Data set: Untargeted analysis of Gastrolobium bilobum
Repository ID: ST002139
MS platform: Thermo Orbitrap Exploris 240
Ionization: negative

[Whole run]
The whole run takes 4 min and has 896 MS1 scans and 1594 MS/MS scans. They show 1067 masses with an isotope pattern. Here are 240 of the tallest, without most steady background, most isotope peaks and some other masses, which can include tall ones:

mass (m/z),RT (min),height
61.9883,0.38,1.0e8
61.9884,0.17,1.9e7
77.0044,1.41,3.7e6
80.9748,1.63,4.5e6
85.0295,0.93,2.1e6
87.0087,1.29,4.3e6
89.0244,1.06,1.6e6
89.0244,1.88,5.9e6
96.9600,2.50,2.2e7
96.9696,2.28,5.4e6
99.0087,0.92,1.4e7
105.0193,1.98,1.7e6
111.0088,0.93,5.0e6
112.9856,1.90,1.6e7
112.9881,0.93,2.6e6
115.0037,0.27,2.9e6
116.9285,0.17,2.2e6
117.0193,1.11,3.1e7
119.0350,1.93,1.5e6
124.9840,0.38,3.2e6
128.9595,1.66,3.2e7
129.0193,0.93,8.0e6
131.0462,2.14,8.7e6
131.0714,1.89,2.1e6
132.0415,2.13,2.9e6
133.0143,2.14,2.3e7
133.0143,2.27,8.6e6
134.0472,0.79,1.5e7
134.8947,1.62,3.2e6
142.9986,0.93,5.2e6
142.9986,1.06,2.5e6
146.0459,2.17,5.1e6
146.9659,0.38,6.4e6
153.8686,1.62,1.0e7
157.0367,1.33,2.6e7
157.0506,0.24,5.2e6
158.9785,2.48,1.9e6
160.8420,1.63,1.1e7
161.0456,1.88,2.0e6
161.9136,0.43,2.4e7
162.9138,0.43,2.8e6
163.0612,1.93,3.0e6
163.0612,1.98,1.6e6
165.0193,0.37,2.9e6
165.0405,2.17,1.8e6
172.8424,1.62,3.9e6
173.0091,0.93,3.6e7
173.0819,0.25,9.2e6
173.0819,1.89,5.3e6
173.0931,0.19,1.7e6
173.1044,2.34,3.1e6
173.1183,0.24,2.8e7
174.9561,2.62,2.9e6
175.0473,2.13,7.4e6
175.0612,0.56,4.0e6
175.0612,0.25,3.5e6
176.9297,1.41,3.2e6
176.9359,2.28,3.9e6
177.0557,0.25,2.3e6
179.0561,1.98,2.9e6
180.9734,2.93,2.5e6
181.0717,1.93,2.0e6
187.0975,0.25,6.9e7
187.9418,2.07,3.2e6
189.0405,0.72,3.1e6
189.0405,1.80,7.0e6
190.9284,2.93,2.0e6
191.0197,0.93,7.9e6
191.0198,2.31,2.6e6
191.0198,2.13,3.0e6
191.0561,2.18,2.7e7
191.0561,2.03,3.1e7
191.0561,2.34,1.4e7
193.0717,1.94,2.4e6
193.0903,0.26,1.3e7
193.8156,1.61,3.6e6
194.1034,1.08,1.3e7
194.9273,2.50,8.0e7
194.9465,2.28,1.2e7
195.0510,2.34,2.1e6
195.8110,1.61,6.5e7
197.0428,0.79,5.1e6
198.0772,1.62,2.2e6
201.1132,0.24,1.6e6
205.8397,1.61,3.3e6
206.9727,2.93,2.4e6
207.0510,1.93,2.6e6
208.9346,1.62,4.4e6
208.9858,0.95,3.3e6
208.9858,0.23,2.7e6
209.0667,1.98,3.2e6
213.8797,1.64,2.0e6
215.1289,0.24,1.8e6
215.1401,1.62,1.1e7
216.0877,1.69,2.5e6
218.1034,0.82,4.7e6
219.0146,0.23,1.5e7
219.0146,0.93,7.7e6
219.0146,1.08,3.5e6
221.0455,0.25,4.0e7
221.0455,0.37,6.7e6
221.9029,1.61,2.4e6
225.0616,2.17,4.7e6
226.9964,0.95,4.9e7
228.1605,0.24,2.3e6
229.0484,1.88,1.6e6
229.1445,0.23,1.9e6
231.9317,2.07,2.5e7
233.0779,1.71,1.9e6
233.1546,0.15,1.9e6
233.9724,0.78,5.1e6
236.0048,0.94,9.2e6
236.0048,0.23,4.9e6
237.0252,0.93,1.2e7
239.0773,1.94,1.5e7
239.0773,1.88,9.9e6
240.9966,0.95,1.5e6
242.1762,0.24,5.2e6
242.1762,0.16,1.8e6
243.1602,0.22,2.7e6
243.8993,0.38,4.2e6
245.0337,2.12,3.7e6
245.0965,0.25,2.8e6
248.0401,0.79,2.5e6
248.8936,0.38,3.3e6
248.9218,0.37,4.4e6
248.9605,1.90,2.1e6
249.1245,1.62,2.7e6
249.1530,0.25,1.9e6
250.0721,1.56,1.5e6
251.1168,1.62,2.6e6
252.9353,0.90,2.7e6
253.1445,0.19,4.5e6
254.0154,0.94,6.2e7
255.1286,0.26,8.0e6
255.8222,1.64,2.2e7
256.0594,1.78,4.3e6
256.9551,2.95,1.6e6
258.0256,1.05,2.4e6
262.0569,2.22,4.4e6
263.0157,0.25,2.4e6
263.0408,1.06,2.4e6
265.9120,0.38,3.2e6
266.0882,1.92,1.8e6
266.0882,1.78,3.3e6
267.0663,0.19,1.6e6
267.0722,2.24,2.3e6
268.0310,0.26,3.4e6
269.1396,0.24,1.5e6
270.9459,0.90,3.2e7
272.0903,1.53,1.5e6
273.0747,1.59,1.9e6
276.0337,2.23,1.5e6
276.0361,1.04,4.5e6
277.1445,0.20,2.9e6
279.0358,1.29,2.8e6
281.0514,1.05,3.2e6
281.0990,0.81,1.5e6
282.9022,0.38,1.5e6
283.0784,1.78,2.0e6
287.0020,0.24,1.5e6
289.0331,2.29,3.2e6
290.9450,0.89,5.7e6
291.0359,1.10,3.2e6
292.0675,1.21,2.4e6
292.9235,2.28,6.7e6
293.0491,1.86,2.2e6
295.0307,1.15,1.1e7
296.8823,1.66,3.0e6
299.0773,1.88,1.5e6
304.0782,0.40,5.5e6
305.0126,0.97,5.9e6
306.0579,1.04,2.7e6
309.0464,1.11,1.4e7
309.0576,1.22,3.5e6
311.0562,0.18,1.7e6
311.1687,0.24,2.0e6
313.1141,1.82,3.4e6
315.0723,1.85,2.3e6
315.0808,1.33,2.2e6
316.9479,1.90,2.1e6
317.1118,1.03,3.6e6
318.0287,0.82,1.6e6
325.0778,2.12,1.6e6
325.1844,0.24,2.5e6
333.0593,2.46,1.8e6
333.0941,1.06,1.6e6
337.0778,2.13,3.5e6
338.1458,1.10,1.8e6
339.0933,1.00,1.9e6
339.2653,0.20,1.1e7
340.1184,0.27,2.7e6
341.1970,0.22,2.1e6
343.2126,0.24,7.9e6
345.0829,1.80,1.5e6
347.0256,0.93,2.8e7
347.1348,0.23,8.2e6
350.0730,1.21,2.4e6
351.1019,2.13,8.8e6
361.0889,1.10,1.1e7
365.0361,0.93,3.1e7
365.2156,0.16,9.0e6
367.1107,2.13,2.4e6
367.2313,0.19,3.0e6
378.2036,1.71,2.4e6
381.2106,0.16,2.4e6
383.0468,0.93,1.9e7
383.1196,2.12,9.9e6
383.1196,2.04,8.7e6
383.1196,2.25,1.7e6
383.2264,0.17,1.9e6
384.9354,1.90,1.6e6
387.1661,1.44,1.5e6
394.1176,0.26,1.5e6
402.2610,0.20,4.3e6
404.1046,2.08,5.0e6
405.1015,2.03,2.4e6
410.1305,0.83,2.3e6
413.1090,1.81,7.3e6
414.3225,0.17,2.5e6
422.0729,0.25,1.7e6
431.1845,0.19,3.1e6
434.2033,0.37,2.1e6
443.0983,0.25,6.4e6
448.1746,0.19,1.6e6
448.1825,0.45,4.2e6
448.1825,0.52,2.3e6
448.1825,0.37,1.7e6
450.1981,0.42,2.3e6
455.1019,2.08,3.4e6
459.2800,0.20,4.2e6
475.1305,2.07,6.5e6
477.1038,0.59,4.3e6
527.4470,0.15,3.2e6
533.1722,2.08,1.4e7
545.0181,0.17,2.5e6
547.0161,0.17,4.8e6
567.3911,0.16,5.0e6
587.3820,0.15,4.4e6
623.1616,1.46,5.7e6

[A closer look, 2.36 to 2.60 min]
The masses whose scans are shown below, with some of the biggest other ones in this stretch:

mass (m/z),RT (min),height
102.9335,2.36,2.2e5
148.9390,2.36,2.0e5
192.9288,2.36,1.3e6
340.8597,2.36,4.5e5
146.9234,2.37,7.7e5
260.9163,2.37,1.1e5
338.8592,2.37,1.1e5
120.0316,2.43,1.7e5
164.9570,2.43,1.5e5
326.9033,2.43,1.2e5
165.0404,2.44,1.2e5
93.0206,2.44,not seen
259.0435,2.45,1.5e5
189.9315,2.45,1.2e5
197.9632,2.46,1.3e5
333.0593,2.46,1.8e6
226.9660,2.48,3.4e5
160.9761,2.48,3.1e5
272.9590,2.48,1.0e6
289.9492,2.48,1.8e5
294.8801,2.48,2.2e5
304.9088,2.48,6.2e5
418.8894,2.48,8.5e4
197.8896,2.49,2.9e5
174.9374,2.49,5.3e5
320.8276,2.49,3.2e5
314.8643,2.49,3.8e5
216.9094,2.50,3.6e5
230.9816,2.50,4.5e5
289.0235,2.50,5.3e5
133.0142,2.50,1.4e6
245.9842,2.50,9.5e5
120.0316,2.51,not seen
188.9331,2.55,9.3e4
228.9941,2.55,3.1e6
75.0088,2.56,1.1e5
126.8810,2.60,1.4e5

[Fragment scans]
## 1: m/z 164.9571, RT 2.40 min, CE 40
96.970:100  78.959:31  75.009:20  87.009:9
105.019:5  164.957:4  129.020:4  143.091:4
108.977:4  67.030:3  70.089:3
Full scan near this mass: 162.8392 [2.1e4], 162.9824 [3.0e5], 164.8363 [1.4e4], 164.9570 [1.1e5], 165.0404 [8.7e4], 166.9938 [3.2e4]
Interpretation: Formula: undetermined. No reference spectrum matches.

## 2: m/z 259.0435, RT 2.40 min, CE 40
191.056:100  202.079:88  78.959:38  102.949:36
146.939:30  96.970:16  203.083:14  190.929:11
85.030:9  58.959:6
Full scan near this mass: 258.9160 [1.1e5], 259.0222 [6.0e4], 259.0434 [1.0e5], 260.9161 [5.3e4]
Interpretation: The ion is C8H12NaO8-. This ion alone may not settle the call. Some main peaks are unassigned, so the spectrum may be mixed. The spectrum may be mixed.

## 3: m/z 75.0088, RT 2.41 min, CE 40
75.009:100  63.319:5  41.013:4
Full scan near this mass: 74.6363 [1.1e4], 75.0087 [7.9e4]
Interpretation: Tentative composition C2H3O3-. A better scan would help confirm this.

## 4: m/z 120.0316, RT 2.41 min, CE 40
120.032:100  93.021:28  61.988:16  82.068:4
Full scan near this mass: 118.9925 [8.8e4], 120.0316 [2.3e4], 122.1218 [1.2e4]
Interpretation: The ion is C4H2N5-. Estimated probability 1.00.

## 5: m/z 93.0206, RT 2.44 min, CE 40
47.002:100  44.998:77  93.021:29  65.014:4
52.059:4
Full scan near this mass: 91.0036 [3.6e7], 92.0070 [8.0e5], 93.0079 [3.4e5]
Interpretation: Tentative composition C3HN4-. May be an in-source fragment. Some main peaks are unassigned, so the spectrum may be mixed.

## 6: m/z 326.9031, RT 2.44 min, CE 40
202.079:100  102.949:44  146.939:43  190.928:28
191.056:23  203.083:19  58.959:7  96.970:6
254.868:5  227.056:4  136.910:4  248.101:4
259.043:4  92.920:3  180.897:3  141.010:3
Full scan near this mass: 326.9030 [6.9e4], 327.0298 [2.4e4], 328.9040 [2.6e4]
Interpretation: Likely inorganic or metal-containing ion. Estimated probability 0.80.

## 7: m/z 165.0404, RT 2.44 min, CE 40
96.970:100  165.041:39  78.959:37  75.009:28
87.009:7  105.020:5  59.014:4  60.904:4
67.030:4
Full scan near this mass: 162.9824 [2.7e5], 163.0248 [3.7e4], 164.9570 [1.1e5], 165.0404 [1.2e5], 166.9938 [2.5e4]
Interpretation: The ion is C5H9O6-. Some main peaks are unassigned, so the spectrum may be mixed.

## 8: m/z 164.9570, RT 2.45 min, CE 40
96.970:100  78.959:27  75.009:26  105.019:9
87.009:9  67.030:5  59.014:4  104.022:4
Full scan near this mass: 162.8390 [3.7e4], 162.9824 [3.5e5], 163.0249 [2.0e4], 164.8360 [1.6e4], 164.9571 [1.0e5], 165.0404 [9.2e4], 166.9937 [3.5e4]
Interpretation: Formula: undetermined. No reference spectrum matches. The spectrum may be mixed.

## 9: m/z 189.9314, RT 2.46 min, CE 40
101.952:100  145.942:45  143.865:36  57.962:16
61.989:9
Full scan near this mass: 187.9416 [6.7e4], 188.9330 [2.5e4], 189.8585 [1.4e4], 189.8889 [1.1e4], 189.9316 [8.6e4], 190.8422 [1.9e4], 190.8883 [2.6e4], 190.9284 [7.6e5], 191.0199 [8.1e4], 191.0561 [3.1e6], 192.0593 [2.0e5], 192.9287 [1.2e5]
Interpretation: Likely inorganic or metal-containing ion. Estimated probability 0.80.

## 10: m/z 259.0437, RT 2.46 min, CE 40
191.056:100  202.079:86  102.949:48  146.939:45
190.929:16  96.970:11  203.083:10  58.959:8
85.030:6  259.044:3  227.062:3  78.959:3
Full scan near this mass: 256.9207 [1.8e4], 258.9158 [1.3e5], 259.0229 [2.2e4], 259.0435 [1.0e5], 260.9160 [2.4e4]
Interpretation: Tentative composition C8H12NaO8-. This ion alone may not settle the call. Some main peaks are unassigned, so the spectrum may be mixed. The spectrum may be mixed.

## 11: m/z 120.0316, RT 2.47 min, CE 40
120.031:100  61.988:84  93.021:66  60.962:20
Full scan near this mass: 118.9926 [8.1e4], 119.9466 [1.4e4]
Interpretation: Tentative composition C4H2N5-.

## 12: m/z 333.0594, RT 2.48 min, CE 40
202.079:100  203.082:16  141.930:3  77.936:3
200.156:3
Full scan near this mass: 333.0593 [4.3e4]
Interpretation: The ion is C9H18O11P-. A better scan would help confirm this. Some main peaks are unassigned, so the spectrum may be mixed.

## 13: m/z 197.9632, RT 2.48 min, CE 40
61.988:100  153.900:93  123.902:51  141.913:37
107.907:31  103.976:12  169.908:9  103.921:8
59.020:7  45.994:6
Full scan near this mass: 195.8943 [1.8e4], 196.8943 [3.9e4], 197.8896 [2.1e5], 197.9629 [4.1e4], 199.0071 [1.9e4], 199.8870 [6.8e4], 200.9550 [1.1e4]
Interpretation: Likely inorganic or metal-containing ion. Estimated probability 0.80. The spectrum may be mixed.

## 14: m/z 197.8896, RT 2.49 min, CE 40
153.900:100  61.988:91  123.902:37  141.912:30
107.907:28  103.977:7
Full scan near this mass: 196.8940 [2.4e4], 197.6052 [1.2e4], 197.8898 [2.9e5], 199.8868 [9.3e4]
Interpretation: Likely inorganic or metal-containing ion. Estimated probability 0.80.

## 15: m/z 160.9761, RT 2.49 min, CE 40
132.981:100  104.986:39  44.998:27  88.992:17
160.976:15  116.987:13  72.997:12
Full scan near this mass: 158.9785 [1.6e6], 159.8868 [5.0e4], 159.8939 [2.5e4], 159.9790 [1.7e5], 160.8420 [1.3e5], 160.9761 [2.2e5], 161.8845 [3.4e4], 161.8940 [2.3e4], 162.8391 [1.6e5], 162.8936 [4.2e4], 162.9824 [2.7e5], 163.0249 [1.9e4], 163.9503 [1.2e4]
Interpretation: Likely inorganic or metal-containing ion. Estimated probability 0.80.

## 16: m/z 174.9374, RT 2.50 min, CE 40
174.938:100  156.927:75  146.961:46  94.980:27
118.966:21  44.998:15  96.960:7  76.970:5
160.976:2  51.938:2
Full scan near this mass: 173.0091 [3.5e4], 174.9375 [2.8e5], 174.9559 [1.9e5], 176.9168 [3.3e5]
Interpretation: Likely inorganic or metal-containing ion. Estimated probability 0.80.

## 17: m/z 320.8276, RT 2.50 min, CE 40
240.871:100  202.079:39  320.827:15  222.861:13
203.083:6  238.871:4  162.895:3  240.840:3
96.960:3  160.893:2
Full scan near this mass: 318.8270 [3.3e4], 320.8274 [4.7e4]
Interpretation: Likely inorganic or metal-containing ion. Estimated probability 0.65.

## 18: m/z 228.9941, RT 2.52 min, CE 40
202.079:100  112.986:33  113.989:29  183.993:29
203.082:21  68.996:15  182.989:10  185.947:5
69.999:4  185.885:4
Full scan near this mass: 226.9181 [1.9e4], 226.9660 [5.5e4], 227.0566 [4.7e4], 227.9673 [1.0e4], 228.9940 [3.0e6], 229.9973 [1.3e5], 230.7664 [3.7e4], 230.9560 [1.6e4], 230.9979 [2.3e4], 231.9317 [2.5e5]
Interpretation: Tentative composition C4H3F6O4-. Some main peaks are unassigned, so the spectrum may be mixed.

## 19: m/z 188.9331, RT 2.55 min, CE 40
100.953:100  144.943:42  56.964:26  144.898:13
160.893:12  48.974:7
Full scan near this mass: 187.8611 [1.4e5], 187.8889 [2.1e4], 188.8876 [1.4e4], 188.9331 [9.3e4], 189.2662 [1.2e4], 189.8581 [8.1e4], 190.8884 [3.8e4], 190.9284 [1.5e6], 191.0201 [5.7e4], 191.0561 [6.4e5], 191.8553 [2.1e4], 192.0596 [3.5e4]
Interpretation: Likely inorganic or metal-containing ion. Estimated probability 0.80.

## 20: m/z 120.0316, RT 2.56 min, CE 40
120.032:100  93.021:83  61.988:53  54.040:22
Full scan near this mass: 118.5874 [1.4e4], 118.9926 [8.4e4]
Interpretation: The ion is C4H2N5-. Estimated probability 0.99.

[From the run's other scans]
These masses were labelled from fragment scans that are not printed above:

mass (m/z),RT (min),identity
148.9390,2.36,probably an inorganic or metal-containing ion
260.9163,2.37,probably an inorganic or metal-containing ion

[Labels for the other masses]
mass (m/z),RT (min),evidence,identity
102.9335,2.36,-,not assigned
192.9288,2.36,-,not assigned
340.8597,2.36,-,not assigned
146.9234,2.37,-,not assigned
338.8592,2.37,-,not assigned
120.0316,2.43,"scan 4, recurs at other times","C4H2N5- (perhaps background, or a peak's tail)"
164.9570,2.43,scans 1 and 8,not assigned
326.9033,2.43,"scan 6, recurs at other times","probably an inorganic or metal-containing ion (perhaps background, or a peak's tail)"
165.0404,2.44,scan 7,probably C5H9O6- (the spectrum may be mixed)
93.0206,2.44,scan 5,"tentatively C3HN4- (the spectrum may be mixed) (not in the survey scan, so doubtful)"
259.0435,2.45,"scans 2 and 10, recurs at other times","probably C8H12NaO8- (the spectrum may be mixed) (perhaps background, or a peak's tail)"
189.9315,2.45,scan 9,probably an inorganic or metal-containing ion
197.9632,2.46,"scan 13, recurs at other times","probably an inorganic or metal-containing ion (perhaps background, or a peak's tail)"
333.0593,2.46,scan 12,probably C9H18O11P- (the spectrum may be mixed)
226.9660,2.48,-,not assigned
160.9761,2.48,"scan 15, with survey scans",probably an isotope peak of 158.9785
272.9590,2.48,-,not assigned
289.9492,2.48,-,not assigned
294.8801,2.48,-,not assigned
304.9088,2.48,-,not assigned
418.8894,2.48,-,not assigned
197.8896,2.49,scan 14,probably an inorganic or metal-containing ion
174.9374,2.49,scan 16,probably an inorganic or metal-containing ion
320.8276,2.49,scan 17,probably an inorganic or metal-containing ion
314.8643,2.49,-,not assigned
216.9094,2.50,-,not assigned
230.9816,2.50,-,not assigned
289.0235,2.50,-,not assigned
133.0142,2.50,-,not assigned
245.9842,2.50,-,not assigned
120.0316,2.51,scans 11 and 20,"tentatively C4H2N5- (not in the survey scan, so doubtful)"
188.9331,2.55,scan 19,probably an inorganic or metal-containing ion
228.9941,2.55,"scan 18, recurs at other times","tentatively C4H3F6O4- (the spectrum may be mixed) (perhaps background, or a peak's tail)"
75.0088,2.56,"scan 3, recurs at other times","tentatively C2H3O3- (perhaps background, or a peak's tail)"
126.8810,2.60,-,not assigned